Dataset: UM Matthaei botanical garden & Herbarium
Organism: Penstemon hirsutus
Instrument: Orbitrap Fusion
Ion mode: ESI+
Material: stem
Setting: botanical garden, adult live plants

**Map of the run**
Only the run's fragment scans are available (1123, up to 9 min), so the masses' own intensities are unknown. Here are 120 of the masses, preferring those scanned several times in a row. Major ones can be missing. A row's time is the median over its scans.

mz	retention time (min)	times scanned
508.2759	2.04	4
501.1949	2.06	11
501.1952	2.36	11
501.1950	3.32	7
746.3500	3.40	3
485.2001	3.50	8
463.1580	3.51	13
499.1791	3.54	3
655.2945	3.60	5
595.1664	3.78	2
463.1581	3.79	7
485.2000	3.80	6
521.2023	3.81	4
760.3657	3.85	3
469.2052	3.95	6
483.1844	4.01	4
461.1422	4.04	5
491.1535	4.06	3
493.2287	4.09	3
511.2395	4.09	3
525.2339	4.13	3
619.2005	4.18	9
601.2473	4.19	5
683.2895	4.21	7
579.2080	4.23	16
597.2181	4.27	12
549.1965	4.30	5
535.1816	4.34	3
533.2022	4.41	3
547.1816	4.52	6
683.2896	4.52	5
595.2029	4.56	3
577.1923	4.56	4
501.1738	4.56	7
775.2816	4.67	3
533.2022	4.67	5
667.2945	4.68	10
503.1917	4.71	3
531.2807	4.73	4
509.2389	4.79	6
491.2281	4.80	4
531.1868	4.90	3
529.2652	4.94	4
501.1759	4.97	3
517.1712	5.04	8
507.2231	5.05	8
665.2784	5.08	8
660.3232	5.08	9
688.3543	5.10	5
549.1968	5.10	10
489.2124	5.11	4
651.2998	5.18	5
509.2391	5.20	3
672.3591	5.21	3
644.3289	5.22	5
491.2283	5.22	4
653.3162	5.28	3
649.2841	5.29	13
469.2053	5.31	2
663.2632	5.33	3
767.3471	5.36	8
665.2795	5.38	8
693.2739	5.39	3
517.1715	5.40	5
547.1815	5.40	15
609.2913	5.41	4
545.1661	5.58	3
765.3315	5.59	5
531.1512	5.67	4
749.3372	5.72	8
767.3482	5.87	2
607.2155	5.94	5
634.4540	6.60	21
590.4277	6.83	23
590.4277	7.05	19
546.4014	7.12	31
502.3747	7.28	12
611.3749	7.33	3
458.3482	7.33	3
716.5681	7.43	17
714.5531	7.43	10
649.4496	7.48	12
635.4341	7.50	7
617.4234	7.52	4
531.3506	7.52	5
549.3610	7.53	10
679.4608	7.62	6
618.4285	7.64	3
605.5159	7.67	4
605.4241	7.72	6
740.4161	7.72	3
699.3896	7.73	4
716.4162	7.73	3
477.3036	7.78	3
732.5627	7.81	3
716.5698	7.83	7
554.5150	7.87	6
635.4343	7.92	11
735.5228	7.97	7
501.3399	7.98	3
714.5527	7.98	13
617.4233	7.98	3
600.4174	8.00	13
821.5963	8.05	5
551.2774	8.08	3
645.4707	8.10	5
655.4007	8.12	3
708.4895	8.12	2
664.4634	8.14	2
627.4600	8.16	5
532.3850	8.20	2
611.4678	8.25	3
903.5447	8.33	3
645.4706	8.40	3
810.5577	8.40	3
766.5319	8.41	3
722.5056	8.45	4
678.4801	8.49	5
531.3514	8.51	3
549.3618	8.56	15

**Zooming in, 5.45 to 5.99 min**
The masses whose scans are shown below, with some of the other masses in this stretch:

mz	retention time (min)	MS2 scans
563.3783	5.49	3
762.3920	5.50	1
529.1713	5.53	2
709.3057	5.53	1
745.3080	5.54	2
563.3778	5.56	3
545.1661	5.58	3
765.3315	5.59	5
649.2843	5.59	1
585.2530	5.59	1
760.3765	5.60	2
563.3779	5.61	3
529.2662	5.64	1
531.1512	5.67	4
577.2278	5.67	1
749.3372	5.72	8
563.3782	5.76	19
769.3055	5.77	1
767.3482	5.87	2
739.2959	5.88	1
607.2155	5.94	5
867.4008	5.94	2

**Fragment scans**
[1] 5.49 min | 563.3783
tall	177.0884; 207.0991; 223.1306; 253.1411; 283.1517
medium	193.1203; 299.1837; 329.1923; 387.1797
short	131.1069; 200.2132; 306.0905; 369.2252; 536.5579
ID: Formula candidates: C27H56NaO10+ 0.21.

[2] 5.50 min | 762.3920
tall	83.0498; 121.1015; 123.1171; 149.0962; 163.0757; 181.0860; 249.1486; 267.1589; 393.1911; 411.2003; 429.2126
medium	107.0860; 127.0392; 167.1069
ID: By mass alone: 149.0962 C10H13O+, 127.0392 C6H7O3+, 123.1171 C9H15+, 121.1015 C9H13+, 107.0860 C8H11+, 83.0498 C5H7O+.

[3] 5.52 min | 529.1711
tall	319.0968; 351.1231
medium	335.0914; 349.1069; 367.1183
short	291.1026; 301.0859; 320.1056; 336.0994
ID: The ion is C27H29O11+. This ion alone may not settle the call. Confidence 0.90.
Peaks:
319.0968 C20H15O4+
335.0914 C20H15O5+
349.1069 C21H17O5+
351.1231 C21H19O5+
367.1183 C21H19O6+

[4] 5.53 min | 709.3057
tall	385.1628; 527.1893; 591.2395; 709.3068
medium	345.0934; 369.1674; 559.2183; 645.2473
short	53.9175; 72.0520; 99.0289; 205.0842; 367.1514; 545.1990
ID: Best ion formula, uncertain: C35H49O15+. This scan alone may not settle the call. Much of the strong signal is not assigned to this ion.

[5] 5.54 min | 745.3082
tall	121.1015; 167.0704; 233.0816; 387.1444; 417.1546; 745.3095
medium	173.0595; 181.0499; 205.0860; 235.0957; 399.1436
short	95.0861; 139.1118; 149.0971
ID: Formula candidates: C38H49O15+ 0.33. By mass alone: 121.1015 C9H13+.

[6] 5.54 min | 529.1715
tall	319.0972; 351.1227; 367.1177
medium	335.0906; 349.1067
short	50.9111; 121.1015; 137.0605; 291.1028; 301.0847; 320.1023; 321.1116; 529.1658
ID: Best ion formula, uncertain: C27H29O11+. This ion alone may not settle the call. Confidence 0.90.
Peaks:
291.1028 C19H15O3+
319.0972 C20H15O4+
321.1116 C20H17O4+
335.0906 C20H15O5+
349.1067 C21H17O5+
351.1227 C21H19O5+
367.1177 C21H19O6+
529.1658 C27H29O11+ (precursor)

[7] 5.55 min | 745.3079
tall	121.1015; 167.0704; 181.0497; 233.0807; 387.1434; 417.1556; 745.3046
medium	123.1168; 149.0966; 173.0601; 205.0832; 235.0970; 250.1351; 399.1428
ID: Formula candidates: C38H49O15+ 0.72. Top candidate: [M+H]+ of C38H48O15. Under C38H49O15+: peaks explained: 417.1556 C22H25O8+, 399.1428 C22H23O7+, 387.1434 C21H23O7+, 235.0970 C13H15O4+, 233.0807 C13H13O4+, 181.0497 C9H9O4+, 173.0601 C11H9O2+, 167.0704 C9H11O3+, 149.0966 C10H13O+, 123.1168 C9H15+, 121.1015 C9H13+.

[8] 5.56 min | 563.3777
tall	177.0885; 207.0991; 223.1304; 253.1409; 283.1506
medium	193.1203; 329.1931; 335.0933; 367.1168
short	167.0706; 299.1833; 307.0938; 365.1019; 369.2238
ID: Formula candidates: C27H56NaO10+ 0.09.

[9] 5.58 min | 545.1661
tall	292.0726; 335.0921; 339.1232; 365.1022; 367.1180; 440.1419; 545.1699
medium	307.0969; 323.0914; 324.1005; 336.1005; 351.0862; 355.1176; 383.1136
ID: Best ion formula, uncertain: C27H29O12+. Confidence 0.75.
Peaks:
292.0726 C18H12O4+•
307.0969 C19H15O4+
323.0914 C19H15O5+
335.0921 C20H15O5+
339.1232 C20H19O5+
351.0862 C20H15O6+
355.1176 C20H19O6+
365.1022 C21H17O6+
367.1180 C21H19O6+
383.1136 C21H19O7+
545.1699 C27H29O12+ (precursor)

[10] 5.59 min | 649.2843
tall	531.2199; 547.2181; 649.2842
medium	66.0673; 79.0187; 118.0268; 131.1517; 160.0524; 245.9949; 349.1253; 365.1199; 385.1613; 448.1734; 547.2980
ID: C31H46NaO13+; most likely C31H46O13 as [M+Na]+. No structure assigned. This scan alone may not settle the call. Confidence 0.88.
Peaks:
79.0187 C5H3O+
349.1253 C16H22NaO7+
365.1199 C16H22NaO8+
385.1613 C20H26NaO6+
448.1734 C23H28O9+•
531.2199 C26H36NaO10+
649.2842 C31H46NaO13+ (precursor)

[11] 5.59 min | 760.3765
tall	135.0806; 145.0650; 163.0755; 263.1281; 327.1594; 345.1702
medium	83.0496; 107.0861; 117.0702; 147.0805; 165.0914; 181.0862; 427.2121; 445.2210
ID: By mass alone: 135.0806 C9H11O+, 117.0702 C9H9+, 107.0861 C8H11+, 83.0496 C5H7O+.

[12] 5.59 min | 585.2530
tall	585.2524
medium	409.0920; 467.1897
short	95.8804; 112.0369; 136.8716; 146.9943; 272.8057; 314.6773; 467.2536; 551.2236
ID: The ion is C26H42NaO13+. This scan alone may not settle the call.

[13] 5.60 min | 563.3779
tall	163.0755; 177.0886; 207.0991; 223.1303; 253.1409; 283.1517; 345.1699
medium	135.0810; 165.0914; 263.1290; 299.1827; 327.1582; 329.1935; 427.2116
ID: By mass alone: 135.0810 C9H11O+.

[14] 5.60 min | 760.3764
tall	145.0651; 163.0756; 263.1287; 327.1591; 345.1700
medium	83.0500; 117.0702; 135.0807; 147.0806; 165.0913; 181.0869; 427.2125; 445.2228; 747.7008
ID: By mass alone: 135.0807 C9H11O+, 117.0702 C9H9+, 83.0500 C5H7O+.

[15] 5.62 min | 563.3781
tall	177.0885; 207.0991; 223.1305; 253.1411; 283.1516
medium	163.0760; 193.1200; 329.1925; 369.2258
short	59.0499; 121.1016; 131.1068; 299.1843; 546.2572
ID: Formula candidates: C27H56NaO10+ 0.25.

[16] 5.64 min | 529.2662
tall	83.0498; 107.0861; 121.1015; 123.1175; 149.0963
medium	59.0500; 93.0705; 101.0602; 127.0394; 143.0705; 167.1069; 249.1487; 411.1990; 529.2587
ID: Best ion formula, uncertain: C26H41O11+. This scan alone may not settle the call. Confidence 0.78.
Peaks:
59.0500 C3H7O+
83.0498 C5H7O+
93.0705 C7H9+
101.0602 C5H9O2+
107.0861 C8H11+
121.1015 C9H13+
123.1175 C9H15+
127.0394 C6H7O3+
143.0705 C7H11O3+
149.0963 C10H13O+
167.1069 C10H15O2+
249.1487 C15H21O3+
529.2587 C26H41O11+ (precursor)

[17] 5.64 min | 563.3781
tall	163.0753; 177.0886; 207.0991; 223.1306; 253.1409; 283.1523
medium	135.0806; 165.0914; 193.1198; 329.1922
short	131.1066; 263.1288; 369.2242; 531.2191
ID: Formula candidates: C27H56NaO10+ 0.10. By mass alone: 135.0806 C9H11O+.

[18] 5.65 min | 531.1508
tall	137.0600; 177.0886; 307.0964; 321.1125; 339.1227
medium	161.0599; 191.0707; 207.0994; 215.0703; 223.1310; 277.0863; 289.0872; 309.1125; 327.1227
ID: C26H27O12+; most likely C26H26O12 as [M+H]+. No structure assigned. This scan alone may not settle the call. Confidence 0.82.
Peaks:
137.0600 C8H9O2+
161.0599 C10H9O2+
191.0707 C11H11O3+
215.0703 C13H11O3+
277.0863 C18H13O3+
289.0872 C19H13O3+
307.0964 C19H15O4+
309.1125 C19H17O4+
321.1125 C20H17O4+
327.1227 C19H19O5+
339.1227 C20H19O5+

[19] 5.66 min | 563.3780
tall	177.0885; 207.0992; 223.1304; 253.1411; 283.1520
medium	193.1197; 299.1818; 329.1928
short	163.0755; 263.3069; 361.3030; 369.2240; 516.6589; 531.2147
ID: Formula candidates: C27H56NaO10+ 0.12.

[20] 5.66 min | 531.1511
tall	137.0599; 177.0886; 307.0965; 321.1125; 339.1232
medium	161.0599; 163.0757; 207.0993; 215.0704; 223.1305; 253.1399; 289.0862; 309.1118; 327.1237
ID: Best ion formula, uncertain: C26H27O12+. This scan alone may not settle the call. Confidence 0.63.
Peaks:
137.0599 C8H9O2+
161.0599 C10H9O2+
163.0757 C10H11O2+
215.0704 C13H11O3+
289.0862 C19H13O3+
307.0965 C19H15O4+
309.1118 C19H17O4+
321.1125 C20H17O4+
327.1237 C19H19O5+
339.1232 C20H19O5+

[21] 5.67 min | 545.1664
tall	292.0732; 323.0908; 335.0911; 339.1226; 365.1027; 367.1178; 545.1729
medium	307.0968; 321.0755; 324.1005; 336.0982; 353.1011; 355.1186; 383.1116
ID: Best ion formula, uncertain: C27H29O12+. Confidence 0.75.
Peaks:
292.0732 C18H12O4+•
307.0968 C19H15O4+
321.0755 C19H13O5+
323.0908 C19H15O5+
335.0911 C20H15O5+
336.0982 C20H16O5+•
339.1226 C20H19O5+
353.1011 C20H17O6+
355.1186 C20H19O6+
365.1027 C21H17O6+
367.1178 C21H19O6+
383.1116 C21H19O7+

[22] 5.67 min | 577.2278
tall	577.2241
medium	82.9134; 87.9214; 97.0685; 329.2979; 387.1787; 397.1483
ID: The ion is C27H38NaO12+. This scan alone may not settle the call.

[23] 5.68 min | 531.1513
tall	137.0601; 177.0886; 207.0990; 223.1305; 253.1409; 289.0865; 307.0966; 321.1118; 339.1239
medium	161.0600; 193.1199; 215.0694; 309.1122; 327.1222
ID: C26H27O12+; most likely C26H26O12 as [M+H]+. No structure assigned. This scan alone may not settle the call. Confidence 0.83.
Peaks:
137.0601 C8H9O2+
161.0600 C10H9O2+
215.0694 C13H11O3+
289.0865 C19H13O3+
307.0966 C19H15O4+
309.1122 C19H17O4+
321.1118 C20H17O4+
327.1222 C19H19O5+
339.1239 C20H19O5+

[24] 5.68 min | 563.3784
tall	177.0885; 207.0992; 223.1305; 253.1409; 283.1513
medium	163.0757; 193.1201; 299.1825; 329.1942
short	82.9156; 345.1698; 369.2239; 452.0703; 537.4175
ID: Formula candidates: C27H56NaO10+ 0.10.

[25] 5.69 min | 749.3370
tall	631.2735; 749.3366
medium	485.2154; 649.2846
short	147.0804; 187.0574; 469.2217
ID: Formula candidates: C36H54NaO15+ 0.23.

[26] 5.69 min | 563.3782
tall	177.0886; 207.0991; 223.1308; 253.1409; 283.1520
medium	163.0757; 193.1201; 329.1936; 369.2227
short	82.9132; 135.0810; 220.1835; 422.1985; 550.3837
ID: Formula candidates: C27H56NaO10+ 0.11.

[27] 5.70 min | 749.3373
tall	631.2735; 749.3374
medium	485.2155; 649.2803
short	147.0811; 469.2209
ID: Formula candidates: C36H54NaO15+ 0.08.

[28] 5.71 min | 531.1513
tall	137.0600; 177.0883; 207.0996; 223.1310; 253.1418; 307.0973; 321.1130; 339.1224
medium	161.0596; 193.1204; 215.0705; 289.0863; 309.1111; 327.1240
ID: C26H27O12+; most likely C26H26O12 as [M+H]+. No structure assigned. Confidence 0.89. Class: Flavonoids. This scan alone may not settle the call.
Peaks:
137.0600 C8H9O2+
161.0596 C10H9O2+
215.0705 C13H11O3+
289.0863 C19H13O3+
307.0973 C19H15O4+
309.1111 C19H17O4+
321.1130 C20H17O4+
327.1240 C19H19O5+
339.1224 C20H19O5+

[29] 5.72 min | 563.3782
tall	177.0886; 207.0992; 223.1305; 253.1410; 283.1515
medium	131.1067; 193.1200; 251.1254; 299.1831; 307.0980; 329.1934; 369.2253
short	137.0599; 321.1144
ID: Formula candidates: C27H56NaO10+ 0.15. By mass alone: 131.1067 C7H15O2+.

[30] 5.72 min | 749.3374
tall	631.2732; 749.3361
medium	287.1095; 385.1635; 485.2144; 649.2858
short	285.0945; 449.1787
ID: Formula candidates: C36H54NaO15+ 0.14.

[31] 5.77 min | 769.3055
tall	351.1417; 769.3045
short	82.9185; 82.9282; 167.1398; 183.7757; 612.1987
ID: C35H54KO16+; most likely C35H54O16 as [M+K]+. No structure assigned. This ion alone may not settle the call. Confidence 0.78.
Peaks:
351.1417 C13H28KO8+
769.3045 C35H54KO16+ (precursor)

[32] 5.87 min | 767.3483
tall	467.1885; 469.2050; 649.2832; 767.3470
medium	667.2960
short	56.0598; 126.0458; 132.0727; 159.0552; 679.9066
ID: Best ion formula, uncertain: C36H56NaO16+. This ion alone may not settle the call. Confidence 0.61.
Peaks:
467.1885 C21H32NaO10+
767.3470 C36H56NaO16+ (precursor)

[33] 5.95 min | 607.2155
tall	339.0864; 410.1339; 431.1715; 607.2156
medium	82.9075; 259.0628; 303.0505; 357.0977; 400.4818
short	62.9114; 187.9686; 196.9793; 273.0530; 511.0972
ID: C31H36NaO11+; most likely C31H36O11 as [M+Na]+. No structure assigned. This scan alone may not settle the call. Confidence 0.83.
Peaks:
273.0530 C16H10NaO3+
303.0505 C15H11O7+
339.0864 C19H15O6+
357.0977 C19H17O7+
410.1339 C21H23NaO7+•
431.1715 C23H27O8+
607.2156 C31H36NaO11+ (precursor)

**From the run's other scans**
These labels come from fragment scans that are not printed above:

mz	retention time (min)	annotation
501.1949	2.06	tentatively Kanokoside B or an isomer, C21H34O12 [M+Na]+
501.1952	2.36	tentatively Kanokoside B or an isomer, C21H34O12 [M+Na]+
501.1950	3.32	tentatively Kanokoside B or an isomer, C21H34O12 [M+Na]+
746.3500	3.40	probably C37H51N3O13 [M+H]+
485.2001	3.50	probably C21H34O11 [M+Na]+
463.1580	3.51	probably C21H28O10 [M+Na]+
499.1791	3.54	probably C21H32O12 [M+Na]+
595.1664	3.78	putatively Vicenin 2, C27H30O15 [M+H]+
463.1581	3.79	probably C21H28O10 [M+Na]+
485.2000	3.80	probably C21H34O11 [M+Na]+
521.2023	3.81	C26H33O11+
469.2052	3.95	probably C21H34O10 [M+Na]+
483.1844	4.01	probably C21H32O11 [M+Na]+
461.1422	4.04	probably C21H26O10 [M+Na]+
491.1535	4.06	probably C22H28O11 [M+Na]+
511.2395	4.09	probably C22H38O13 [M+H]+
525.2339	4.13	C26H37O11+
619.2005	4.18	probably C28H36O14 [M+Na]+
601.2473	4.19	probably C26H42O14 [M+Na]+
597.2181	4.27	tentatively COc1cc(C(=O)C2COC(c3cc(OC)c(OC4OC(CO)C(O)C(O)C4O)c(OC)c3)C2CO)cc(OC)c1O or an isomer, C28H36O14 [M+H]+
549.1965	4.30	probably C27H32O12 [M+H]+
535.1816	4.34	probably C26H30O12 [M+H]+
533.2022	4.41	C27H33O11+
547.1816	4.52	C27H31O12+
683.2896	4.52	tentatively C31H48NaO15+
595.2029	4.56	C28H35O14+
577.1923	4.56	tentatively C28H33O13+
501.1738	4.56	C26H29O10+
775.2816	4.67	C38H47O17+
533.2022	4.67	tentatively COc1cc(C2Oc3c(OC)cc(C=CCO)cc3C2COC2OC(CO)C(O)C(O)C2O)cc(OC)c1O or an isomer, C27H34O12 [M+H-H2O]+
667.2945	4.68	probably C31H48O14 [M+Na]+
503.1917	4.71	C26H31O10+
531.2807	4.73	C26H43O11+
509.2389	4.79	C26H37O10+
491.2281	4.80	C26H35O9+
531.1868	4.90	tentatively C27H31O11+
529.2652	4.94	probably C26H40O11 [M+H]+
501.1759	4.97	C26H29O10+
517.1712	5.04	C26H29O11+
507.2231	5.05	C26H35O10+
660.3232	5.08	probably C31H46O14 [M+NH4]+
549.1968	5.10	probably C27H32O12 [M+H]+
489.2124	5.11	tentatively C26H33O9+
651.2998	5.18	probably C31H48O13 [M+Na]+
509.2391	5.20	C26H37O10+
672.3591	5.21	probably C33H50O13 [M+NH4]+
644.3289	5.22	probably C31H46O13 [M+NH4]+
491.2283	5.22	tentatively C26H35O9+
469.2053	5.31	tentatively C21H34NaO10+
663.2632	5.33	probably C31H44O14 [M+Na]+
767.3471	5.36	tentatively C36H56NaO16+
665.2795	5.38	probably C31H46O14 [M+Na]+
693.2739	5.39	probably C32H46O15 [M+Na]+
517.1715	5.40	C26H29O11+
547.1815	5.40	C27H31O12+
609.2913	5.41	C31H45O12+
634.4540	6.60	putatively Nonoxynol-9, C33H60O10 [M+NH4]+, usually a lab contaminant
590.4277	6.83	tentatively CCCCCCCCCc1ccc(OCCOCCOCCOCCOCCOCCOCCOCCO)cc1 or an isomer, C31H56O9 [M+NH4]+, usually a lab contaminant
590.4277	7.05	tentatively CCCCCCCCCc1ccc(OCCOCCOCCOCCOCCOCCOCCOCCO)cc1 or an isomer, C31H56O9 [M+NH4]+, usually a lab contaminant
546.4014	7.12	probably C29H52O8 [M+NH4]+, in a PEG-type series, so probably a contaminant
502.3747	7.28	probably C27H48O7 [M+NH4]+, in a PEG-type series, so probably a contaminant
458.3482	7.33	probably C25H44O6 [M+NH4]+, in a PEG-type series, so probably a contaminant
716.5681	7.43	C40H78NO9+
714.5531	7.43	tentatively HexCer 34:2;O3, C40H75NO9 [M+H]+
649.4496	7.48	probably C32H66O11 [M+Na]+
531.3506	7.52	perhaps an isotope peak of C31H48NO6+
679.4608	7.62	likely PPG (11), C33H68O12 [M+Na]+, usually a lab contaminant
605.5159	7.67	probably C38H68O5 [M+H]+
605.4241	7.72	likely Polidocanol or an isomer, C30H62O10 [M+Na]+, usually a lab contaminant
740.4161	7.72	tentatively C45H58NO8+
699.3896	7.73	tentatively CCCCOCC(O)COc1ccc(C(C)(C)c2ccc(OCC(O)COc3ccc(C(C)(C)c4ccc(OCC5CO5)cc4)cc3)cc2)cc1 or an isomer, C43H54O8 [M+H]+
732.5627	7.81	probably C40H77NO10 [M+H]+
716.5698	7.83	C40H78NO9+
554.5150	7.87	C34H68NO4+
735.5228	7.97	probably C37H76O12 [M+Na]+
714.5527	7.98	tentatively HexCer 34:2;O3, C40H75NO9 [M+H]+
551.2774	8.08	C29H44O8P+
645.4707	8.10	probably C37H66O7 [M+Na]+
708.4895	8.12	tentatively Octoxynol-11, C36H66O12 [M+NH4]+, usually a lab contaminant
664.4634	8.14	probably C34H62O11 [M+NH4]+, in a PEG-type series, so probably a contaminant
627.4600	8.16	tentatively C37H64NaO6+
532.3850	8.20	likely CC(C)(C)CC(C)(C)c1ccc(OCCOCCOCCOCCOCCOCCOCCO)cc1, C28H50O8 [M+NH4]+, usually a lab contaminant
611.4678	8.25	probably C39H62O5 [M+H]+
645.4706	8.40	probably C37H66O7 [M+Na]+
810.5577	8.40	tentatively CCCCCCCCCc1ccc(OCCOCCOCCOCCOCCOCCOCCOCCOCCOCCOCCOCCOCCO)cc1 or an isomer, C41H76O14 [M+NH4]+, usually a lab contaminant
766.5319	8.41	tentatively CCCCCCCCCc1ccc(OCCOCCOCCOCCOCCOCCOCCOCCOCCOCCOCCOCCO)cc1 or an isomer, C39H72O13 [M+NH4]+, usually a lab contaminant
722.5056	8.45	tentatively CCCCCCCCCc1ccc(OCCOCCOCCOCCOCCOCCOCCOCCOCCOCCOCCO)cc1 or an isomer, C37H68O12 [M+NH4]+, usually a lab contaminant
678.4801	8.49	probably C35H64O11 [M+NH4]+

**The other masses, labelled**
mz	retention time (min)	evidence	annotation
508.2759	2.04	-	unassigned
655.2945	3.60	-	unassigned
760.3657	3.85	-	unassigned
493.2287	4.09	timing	probably [M+H-H2O]+ of the molecule that gives 511.2395 (C22H38O13)
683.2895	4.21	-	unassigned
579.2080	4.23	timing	probably [M+H-H2O]+ of the molecule that gives 597.2181 (C28H36O14)
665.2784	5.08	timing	probably [M+Na]+ of the molecule that gives 660.3232 (C31H46O14)
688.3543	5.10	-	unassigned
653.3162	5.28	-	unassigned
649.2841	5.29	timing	probably [M+Na]+ of the molecule that gives 644.3289 (C31H46O13)
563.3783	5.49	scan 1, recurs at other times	unassigned (perhaps background, or a peak's tail)
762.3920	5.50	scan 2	unassigned
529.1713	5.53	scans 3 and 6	probably C27H29O11+
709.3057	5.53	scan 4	tentatively C35H49O15+ (the spectrum may be mixed)
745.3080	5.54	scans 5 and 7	unassigned
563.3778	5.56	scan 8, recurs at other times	unassigned (perhaps background, or a peak's tail)
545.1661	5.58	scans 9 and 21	tentatively C27H29O12+
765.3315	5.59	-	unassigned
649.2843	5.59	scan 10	probably C31H46O13 [M+Na]+
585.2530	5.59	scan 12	probably C26H42NaO13+
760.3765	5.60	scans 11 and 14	unassigned
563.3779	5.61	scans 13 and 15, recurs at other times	unassigned (perhaps background, or a peak's tail)
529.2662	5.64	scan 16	tentatively C26H41O11+
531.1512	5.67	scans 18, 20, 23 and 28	probably C26H26O12 [M+H]+
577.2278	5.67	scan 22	probably C27H38NaO12+
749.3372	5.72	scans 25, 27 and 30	unassigned
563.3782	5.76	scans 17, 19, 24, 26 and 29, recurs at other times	unassigned (perhaps background, or a peak's tail)
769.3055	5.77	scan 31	probably C35H54O16 [M+K]+
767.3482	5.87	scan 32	tentatively C36H56NaO16+
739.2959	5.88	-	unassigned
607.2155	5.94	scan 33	probably C31H36O11 [M+Na]+
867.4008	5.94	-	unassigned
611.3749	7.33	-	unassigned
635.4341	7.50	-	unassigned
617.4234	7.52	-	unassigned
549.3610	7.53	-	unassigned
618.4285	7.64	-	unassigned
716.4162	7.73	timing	probably [M+NH4]+ of the molecule that gives 699.3896 (C43H54O8)
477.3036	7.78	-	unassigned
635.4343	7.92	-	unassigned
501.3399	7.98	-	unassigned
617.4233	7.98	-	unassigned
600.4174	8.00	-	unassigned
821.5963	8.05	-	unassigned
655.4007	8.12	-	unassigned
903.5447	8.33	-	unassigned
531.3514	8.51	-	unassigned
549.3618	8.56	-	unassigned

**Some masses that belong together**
- At 4.09 min, 2 masses probably come from one molecule, C22H38O13: 511.2395 [M+H]+ and 493.2287 [M+H-H2O]+.
- At 4.27 min, 2 masses probably come from one molecule, tentatively COc1cc(C(=O)C2COC(c3cc(OC)c(OC4OC(CO)C(O)C(O)C4O)c(OC)c3)C2CO)cc(OC)c1O or an isomer (C28H36O14): 597.2181 [M+H]+ and 579.2080 [M+H-H2O]+.
- At 5.08 min, 2 masses probably come from one molecule, C31H46O14: 660.3232 [M+NH4]+ and 665.2784 [M+Na]+.
- At 5.22 min, 2 masses probably come from one molecule, C31H46O13: 644.3289 [M+NH4]+ and 649.2841 [M+Na]+.
- At 7.73 min, 2 masses probably come from one molecule, tentatively CCCCOCC(O)COc1ccc(C(C)(C)c2ccc(OCC(O)COc3ccc(C(C)(C)c4ccc(OCC5CO5)cc4)cc3)cc2)cc1 or an isomer (C43H54O8): 699.3896 [M+H]+ and 716.4162 [M+NH4]+.